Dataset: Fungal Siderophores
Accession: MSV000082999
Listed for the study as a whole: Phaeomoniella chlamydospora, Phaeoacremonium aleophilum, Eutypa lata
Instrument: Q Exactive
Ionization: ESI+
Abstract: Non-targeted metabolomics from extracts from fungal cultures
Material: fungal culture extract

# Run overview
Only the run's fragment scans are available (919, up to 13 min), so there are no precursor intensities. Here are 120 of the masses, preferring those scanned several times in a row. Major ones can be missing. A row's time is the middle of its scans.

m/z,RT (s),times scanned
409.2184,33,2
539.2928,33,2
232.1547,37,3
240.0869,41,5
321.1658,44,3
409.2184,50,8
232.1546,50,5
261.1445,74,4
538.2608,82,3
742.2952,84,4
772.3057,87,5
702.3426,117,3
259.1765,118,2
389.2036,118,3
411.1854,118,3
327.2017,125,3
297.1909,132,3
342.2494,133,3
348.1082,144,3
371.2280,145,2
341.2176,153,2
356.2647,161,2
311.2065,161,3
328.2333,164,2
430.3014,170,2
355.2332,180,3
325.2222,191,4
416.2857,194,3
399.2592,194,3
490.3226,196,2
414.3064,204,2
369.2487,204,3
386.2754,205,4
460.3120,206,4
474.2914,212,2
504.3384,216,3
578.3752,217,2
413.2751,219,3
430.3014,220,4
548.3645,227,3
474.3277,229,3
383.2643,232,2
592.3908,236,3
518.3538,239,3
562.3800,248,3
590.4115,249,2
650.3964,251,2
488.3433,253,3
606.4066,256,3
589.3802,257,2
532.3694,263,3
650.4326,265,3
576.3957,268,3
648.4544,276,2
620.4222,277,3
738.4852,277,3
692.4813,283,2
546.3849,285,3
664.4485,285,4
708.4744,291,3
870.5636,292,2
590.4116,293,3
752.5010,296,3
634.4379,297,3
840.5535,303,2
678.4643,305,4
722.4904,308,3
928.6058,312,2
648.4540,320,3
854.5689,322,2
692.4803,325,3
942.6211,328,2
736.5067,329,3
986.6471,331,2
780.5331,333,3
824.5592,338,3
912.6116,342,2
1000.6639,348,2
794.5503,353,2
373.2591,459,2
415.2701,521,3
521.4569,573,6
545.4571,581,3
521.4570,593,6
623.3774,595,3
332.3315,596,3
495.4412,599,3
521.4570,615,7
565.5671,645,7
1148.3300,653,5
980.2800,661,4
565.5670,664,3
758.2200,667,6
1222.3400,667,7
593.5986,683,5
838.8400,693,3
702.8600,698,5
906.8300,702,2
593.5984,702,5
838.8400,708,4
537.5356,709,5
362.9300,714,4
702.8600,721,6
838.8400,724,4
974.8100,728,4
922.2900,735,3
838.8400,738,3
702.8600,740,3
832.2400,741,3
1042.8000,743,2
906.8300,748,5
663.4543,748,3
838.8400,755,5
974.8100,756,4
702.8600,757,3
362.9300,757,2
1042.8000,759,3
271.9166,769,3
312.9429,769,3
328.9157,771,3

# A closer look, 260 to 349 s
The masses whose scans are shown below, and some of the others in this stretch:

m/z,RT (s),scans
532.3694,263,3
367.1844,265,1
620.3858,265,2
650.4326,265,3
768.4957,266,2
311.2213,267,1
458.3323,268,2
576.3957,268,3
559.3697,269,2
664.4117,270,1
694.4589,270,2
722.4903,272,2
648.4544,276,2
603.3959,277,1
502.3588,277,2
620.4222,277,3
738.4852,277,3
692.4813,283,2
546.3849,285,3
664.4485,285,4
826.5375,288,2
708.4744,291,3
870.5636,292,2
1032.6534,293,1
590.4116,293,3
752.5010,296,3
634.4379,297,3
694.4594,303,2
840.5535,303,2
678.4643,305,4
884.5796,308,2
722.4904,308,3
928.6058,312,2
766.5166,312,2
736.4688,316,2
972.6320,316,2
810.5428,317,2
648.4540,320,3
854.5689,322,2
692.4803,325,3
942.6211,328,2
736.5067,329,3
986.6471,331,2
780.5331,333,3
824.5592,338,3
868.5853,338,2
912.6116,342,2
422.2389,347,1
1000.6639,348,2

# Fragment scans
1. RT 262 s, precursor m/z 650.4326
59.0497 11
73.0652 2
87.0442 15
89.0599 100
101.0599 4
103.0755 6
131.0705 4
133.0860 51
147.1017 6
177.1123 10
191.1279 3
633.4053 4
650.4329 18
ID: C29H64NO14+; most likely C29H60O14 as [M+NH4]+. No structure assigned.
Assigned peaks: 650.4329 = C29H64NO14+ (precursor); 633.4053 = C29H61O14+ (loss of NH3); 147.1017 = C7H15O3+; 131.0705 = C6H11O3+; 103.0755 = C5H11O2+; 89.0599 = C4H9O2+; 87.0442 = C4H7O2+; 59.0497 = C3H7O+

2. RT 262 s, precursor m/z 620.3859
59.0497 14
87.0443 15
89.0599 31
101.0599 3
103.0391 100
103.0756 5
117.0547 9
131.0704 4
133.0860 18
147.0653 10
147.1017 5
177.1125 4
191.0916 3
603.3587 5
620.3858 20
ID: C27H58NO14+; most likely C27H54O14 as [M+NH4]+. No structure assigned.
Assigned peaks: 620.3858 = C27H58NO14+ (precursor); 603.3587 = C27H55O14+ (loss of NH3); 147.1017 = C7H15O3+; 147.0653 = C6H11O4+; 131.0704 = C6H11O3+; 117.0547 = C5H9O3+; 103.0756 = C5H11O2+; 103.0391 = C4H7O3+; 89.0599 = C4H9O2+; 87.0443 = C4H7O2+; 59.0497 = C3H7O+

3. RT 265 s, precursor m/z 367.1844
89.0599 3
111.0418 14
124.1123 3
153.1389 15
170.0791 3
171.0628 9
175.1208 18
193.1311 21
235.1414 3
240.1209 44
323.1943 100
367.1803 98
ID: Mass differences fit CO2 to 323.1943. Fragments with one fitting formula: 153.1389 C9H17N2+. Ranked ion formulas (unconfirmed): C16H28N2NaO6+, score 0.15.

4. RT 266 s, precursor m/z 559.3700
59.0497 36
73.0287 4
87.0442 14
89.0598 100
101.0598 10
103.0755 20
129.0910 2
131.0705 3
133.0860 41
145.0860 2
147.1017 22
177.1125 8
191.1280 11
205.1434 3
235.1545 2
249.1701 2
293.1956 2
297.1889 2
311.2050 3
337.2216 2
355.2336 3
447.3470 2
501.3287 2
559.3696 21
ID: Ion formula probably C26H55O12+.
Assigned peaks: 559.3696 = C26H55O12+ (precursor); 191.1280 = C9H19O4+; 147.1017 = C7H15O3+; 103.0755 = C5H11O2+; 101.0598 = C5H9O2+; 89.0598 = C4H9O2+; 87.0442 = C4H7O2+; 59.0497 = C3H7O+

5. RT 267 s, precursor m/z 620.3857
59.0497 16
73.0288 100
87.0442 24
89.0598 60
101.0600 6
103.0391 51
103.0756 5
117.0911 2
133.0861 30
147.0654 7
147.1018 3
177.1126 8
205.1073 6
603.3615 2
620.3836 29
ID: C27H58NO14+; most likely C27H54O14 as [M+NH4]+. No structure assigned.
Assigned peaks: 620.3836 = C27H58NO14+ (precursor); 205.1073 = C9H17O5+; 147.0654 = C6H11O4+; 103.0756 = C5H11O2+; 103.0391 = C4H7O3+; 101.0600 = C5H9O2+; 89.0598 = C4H9O2+; 87.0442 = C4H7O2+; 73.0288 = C3H5O2+; 59.0497 = C3H7O+
Structure candidates for C27H54O14 [M+NH4]+, most likely first: CCOC(=O)CCOCCOCCOCCOCCOCCOCCOCCOCCOCCOCCOCCO (0.33); OCCOCCOCCOCCOCCOCCOCCOCCOCCOCCOCCOCCOCC1CO1 (0.16); not listed (0.51)

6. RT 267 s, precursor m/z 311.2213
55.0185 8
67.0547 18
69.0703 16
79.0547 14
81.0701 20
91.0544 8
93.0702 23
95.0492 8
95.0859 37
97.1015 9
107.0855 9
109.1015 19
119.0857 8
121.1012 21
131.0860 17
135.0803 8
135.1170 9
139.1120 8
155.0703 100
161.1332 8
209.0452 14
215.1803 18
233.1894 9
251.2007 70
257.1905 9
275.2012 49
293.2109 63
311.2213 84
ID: Ion formula probably C18H31O4+.
Assigned peaks: 311.2213 = C18H31O4+ (precursor); 293.2109 = C18H29O3+ (loss of H2O); 275.2012 = C18H27O2+ (loss of 2 H2O); 257.1905 = C18H25O+ (loss of 3 H2O); 251.2007 = C16H27O2+ (loss of C2H4O2); 233.1894 = C16H25O+ (loss of C2H6O3); 215.1803 = C16H23+; 161.1332 = C12H17+ (loss of C6H14O4); 155.0703 = C8H11O3+ (loss of C10H20O); 139.1120 = C9H15O+ (loss of C9H16O3); 135.1170 = C10H15+ (loss of C8H16O4); 135.0803 = C9H11O+ (loss of C9H20O3); 131.0860 = C10H11+; 121.1012 = C9H13+ (loss of C9H18O4); 119.0857 = C9H11+ (loss of C9H20O4); 109.1015 = C8H13+; 107.0855 = C8H11+; 97.1015 = C7H13+; 95.0859 = C7H11+; 95.0492 = C6H7O+; 93.0702 = C7H9+; 91.0544 = C7H7+; 81.0701 = C6H9+; 79.0547 = C6H7+; 69.0703 = C5H9+; 67.0547 = C5H7+; 55.0185 = C3H3O+

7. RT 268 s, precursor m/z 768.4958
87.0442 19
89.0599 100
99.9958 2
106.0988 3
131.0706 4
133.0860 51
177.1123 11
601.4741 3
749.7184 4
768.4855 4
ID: C34H74NO17+; most likely C34H70O17 as [M+NH4]+. No structure assigned.
Assigned peaks: 89.0599 = C4H9O2+; 87.0442 = C4H7O2+
Structure candidates for C34H70O17 [M+NH4]+, most likely first: CCOCCOCCOCCOCCOCCOCCOCCOCCOCCOCCOCCOCCOCCOCCOCCOCCO (in silico) (0.14); not listed (0.86)

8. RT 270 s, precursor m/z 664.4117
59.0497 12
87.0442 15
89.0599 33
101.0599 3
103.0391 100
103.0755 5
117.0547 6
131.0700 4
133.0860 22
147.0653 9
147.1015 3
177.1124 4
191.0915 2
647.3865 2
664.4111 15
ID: C29H62NO15+; most likely C29H58O15 as [M+NH4]+. No structure assigned. Class: Carboxylic acids and derivatives.
Assigned peaks: 664.4111 = C29H62NO15+ (precursor); 147.0653 = C6H11O4+; 117.0547 = C5H9O3+; 103.0755 = C5H11O2+; 103.0391 = C4H7O3+; 89.0599 = C4H9O2+; 87.0442 = C4H7O2+; 59.0497 = C3H7O+

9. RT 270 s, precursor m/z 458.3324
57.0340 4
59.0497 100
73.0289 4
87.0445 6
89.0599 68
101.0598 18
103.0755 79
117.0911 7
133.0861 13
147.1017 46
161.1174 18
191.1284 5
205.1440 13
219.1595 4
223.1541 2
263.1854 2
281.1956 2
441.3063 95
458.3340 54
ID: C21H48NO9+; most likely C21H44O9 as [M+NH4]+. No structure assigned.
Assigned peaks: 458.3340 = C21H48NO9+ (precursor); 441.3063 = C21H45O9+ (loss of NH3); 205.1440 = C10H21O4+; 191.1284 = C9H19O4+; 161.1174 = C8H17O3+; 147.1017 = C7H15O3+; 117.0911 = C6H13O2+; 103.0755 = C5H11O2+; 101.0598 = C5H9O2+; 89.0599 = C4H9O2+; 87.0445 = C4H7O2+; 59.0497 = C3H7O+; 57.0340 = C3H5O+
Structure candidates for C21H44O9 [M+NH4]+, most likely first: CCCCOCCOCCOCCOCCOCCOCCOCCOCCOC (0.17); not listed (0.83)

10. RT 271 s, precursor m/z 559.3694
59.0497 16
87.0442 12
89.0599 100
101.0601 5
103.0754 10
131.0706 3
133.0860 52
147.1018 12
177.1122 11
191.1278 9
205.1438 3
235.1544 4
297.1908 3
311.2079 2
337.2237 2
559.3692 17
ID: Ion formula probably C26H55O12+.
Assigned peaks: 559.3692 = C26H55O12+ (precursor); 235.1544 = C11H23O5+; 191.1278 = C9H19O4+; 147.1018 = C7H15O3+; 103.0754 = C5H11O2+; 101.0601 = C5H9O2+; 89.0599 = C4H9O2+; 87.0442 = C4H7O2+; 59.0497 = C3H7O+

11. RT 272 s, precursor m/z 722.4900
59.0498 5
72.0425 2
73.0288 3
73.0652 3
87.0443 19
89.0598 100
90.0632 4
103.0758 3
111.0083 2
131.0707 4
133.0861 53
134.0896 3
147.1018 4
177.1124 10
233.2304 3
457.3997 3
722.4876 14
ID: Fragments with one fitting formula: 89.0598 C4H9O2+, 87.0443 C4H7O2+. Commonly read as 89.0598 (polyethylene glycol unit), though other structures fit.

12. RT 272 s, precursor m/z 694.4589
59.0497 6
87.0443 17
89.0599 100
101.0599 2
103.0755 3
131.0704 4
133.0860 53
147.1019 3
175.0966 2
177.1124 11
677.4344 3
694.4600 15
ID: C31H68NO15+; most likely C31H64O15 as [M+NH4]+. No structure assigned.
Assigned peaks: 694.4600 = C31H68NO15+ (precursor); 131.0704 = C6H11O3+; 89.0599 = C4H9O2+; 87.0443 = C4H7O2+; 59.0497 = C3H7O+

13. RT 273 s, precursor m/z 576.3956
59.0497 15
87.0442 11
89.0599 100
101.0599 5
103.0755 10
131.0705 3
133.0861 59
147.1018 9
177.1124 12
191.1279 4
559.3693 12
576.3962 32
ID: C26H58NO12+; most likely C26H54O12 as [M+NH4]+. No structure assigned.
Assigned peaks: 576.3962 = C26H58NO12+ (precursor); 559.3693 = C26H55O12+ (loss of NH3); 191.1279 = C9H19O4+; 147.1018 = C7H15O3+; 103.0755 = C5H11O2+; 101.0599 = C5H9O2+; 89.0599 = C4H9O2+; 87.0442 = C4H7O2+; 59.0497 = C3H7O+
Structure candidates for C26H54O12 [M+NH4]+, most likely first: COCCOCCOCCOCCOCCOCCOCCOCCOCCOCCOCCOC(C)C (0.21); CCCOCCOCCOCCOCCOCCOCCOCCOCCOCCOCCOCCOC (0.09); CCCOCCOCCOCCOCC(COCCOCCOCCOC)OCCOCCOCCOC (0.04); not listed (0.66)

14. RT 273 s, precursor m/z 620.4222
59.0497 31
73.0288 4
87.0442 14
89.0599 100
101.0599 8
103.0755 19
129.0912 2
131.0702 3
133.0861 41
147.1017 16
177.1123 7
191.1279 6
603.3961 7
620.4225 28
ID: C28H62NO13+; most likely C28H58O13 as [M+NH4]+. No structure assigned. Class: Organooxygen compounds.
Assigned peaks: 620.4225 = C28H62NO13+ (precursor); 603.3961 = C28H59O13+ (loss of NH3); 191.1279 = C9H19O4+; 147.1017 = C7H15O3+; 103.0755 = C5H11O2+; 101.0599 = C5H9O2+; 89.0599 = C4H9O2+; 87.0442 = C4H7O2+; 59.0497 = C3H7O+

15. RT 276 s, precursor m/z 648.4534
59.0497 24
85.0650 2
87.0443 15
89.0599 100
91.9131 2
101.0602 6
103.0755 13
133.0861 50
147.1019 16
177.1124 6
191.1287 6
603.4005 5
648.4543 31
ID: C30H66NO13+; most likely C30H62O13 as [M+NH4]+. No structure assigned. Class: Organooxygen compounds.
Assigned peaks: 648.4543 = C30H66NO13+ (precursor); 191.1287 = C9H19O4+; 147.1019 = C7H15O3+; 103.0755 = C5H11O2+; 101.0602 = C5H9O2+; 89.0599 = C4H9O2+; 87.0443 = C4H7O2+; 59.0497 = C3H7O+

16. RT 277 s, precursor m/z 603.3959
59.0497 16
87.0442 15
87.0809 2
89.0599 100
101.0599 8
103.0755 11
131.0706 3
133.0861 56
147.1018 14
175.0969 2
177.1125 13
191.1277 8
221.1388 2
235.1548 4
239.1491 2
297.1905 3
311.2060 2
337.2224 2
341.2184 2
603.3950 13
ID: Comes out with scan 14, and the two masses fit one molecule, C28H58O13, as [M+NH4]+ there and [M+H]+ here. Tentatively OCCOCCOCCOCCOCCOCCCCOCCCCOCCOCCOCCOCCOCCO or a related isomer (C28H58O13, [M+H]+).
Assigned peaks: 603.3950 = C28H59O13+ (precursor); 191.1277 = C9H19O4+; 147.1018 = C7H15O3+; 103.0755 = C5H11O2+; 101.0599 = C5H9O2+; 89.0599 = C4H9O2+; 87.0442 = C4H7O2+; 59.0497 = C3H7O+

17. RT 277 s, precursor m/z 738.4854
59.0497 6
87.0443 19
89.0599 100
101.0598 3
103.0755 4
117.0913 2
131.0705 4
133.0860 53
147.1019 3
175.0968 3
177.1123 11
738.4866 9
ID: C33H72NO16+; most likely C33H68O16 as [M+NH4]+. No structure assigned. Class: Organooxygen compounds.
Assigned peaks: 738.4866 = C33H72NO16+ (precursor); 131.0705 = C6H11O3+; 103.0755 = C5H11O2+; 89.0599 = C4H9O2+; 87.0443 = C4H7O2+; 59.0497 = C3H7O+
Structure candidates for C33H68O16 [M+NH4]+, most likely first: CCCOCCOCCOCCOCCOCCOCCOCCOCCOCCOCCOCCOCCOCCOCCOCCO (0.20); not listed (0.80)

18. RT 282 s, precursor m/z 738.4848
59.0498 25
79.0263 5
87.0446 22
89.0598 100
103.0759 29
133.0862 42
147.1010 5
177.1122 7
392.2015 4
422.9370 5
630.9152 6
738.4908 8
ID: C33H72NO16+; most likely C33H68O16 as [M+NH4]+. No structure assigned.
Assigned peaks: 738.4908 = C33H72NO16+ (precursor); 147.1010 = C7H15O3+; 103.0759 = C5H11O2+; 89.0598 = C4H9O2+; 87.0446 = C4H7O2+; 59.0498 = C3H7O+
Structure candidates for C33H68O16 [M+NH4]+, most likely first: CCCOCCOCCOCCOCCOCCOCCOCCOCCOCCOCCOCCOCCOCCOCCOCCO (0.20); not listed (0.80)

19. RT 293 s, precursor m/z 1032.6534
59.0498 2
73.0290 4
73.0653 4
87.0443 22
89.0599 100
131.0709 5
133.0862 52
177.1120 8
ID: Fragments with one fitting formula: 131.0709 C6H11O3+, 89.0599 C4H9O2+, 87.0443 C4H7O2+. Commonly read as 89.0599 (polyethylene glycol unit), though other structures fit.

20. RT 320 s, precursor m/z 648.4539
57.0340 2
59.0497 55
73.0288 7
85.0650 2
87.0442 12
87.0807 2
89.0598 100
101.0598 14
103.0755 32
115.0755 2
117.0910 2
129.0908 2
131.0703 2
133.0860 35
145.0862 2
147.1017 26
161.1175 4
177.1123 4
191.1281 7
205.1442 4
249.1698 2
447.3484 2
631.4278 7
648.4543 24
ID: C30H66NO13+; most likely C30H62O13 as [M+NH4]+. No structure assigned.
Assigned peaks: 648.4543 = C30H66NO13+ (precursor); 631.4278 = C30H63O13+ (loss of NH3); 191.1281 = C9H19O4+; 147.1017 = C7H15O3+; 103.0755 = C5H11O2+; 101.0598 = C5H9O2+; 89.0598 = C4H9O2+; 87.0442 = C4H7O2+; 73.0288 = C3H5O2+; 59.0497 = C3H7O+

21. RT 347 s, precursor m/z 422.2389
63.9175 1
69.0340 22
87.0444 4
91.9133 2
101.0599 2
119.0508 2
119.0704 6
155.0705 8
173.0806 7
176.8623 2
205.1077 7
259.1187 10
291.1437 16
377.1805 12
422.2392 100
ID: Formula only (level 4): ion C19H36NO9+; adduct uncertain.
Assigned peaks: 422.2392 = C19H36NO9+ (precursor); 377.1805 = C17H29O9+ (loss of C2H7N); 291.1437 = C13H23O7+ (loss of C6H13NO2); 259.1187 = C12H19O6+ (loss of C7H17NO3); 205.1077 = C9H17O5+; 173.0806 = C8H13O4+; 155.0705 = C8H11O3+; 119.0704 = C5H11O3+; 101.0599 = C5H9O2+; 87.0444 = C4H7O2+; 69.0340 = C4H5O+

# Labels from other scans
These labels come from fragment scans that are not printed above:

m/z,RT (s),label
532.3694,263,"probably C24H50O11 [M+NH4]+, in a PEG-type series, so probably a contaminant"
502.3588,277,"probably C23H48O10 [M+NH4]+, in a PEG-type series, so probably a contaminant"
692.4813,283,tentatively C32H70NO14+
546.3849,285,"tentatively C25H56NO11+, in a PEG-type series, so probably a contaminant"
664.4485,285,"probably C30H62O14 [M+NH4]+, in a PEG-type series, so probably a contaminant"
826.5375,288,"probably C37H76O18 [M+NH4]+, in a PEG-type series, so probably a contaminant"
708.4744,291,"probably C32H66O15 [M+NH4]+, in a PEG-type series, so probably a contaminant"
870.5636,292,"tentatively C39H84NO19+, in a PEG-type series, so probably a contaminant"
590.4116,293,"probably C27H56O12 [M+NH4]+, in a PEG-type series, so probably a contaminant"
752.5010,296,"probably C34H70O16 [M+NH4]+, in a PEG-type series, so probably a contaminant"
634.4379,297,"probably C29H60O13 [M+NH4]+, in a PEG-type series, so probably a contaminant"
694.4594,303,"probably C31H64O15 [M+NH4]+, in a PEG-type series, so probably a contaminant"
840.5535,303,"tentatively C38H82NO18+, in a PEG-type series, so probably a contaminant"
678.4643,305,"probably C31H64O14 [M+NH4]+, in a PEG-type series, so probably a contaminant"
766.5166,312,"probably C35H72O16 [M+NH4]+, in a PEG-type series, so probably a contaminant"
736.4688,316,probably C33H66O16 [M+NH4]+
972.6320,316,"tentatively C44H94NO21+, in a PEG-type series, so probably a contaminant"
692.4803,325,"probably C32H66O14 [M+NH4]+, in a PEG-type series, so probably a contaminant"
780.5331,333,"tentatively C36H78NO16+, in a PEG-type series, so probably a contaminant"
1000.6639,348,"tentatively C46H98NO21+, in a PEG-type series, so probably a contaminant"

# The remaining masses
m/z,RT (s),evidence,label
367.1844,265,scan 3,unassigned
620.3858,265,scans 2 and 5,"probably C27H54O14 [M+NH4]+, in a PEG-type series, so probably a contaminant"
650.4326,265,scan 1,"probably C29H60O14 [M+NH4]+, in a PEG-type series, so probably a contaminant"
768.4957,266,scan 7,"probably C34H70O17 [M+NH4]+, in a PEG-type series, so probably a contaminant"
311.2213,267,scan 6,tentatively C18H31O4+
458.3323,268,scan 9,"probably C21H44O9 [M+NH4]+, in a PEG-type series, so probably a contaminant"
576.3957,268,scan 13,"probably C26H54O12 [M+NH4]+, in a PEG-type series, so probably a contaminant"
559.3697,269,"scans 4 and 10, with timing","probably [M+H]+ of the molecule that gives 576.3957 (C26H54O12), in a PEG-type series, so probably a contaminant"
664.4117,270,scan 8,"probably C29H58O15 [M+NH4]+, in a PEG-type series, so probably a contaminant"
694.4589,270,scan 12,"probably C31H64O15 [M+NH4]+, in a PEG-type series, so probably a contaminant"
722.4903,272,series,"probably an ethoxylated polymer, in a series 44.026 Da apart in neutral mass"
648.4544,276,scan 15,probably C30H62O13 [M+NH4]+
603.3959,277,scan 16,"tentatively OCCOCCOCCOCCOCCOCCCCOCCCCOCCOCCOCCOCCOCCO or an isomer, C28H58O13 [M+H]+, usually a lab contaminant"
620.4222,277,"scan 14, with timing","probably [M+NH4]+ of the molecule that gives 603.3959 (tentatively OCCOCCOCCOCCOCCOCCCCOCCCCOCCOCCOCCOCCOCCO or an isomer), usually a lab contaminant"
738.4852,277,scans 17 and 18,"probably C33H68O16 [M+NH4]+, in a PEG-type series, so probably a contaminant"
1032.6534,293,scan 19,unassigned
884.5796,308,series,"probably an ethoxylated polymer, in a series 44.026 Da apart in neutral mass"
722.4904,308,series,"probably an ethoxylated polymer, in a series 44.026 Da apart in neutral mass"
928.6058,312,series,"probably an ethoxylated polymer, in a series 44.026 Da apart in neutral mass"
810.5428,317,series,"probably an ethoxylated polymer, in a series 44.026 Da apart in neutral mass"
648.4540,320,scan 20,"probably C30H62O13 [M+NH4]+, in a PEG-type series, so probably a contaminant"
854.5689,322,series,"probably an ethoxylated polymer, in a series 44.026 Da apart in neutral mass"
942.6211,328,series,"probably an ethoxylated polymer, in a series 44.026 Da apart in neutral mass"
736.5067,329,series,"probably an ethoxylated polymer, in a series 44.026 Da apart in neutral mass"
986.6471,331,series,"probably an ethoxylated polymer, in a series 44.026 Da apart in neutral mass"
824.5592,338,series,"probably an ethoxylated polymer, in a series 44.026 Da apart in neutral mass"
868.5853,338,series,"probably an ethoxylated polymer, in a series 44.026 Da apart in neutral mass"
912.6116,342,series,"probably an ethoxylated polymer, in a series 44.026 Da apart in neutral mass"
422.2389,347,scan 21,C19H36NO9+

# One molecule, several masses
- At 268 s, 2 masses probably come from one molecule, C26H54O12, in a PEG-type series, so probably a contaminant: 576.3957 [M+NH4]+ and 559.3697 [M+H]+.
- At 277 s, 2 masses probably come from one molecule, tentatively OCCOCCOCCOCCOCCOCCCCOCCCCOCCOCCOCCOCCOCCO or an isomer (C28H58O13), usually a lab contaminant: 603.3959 [M+H]+ and 620.4222 [M+NH4]+.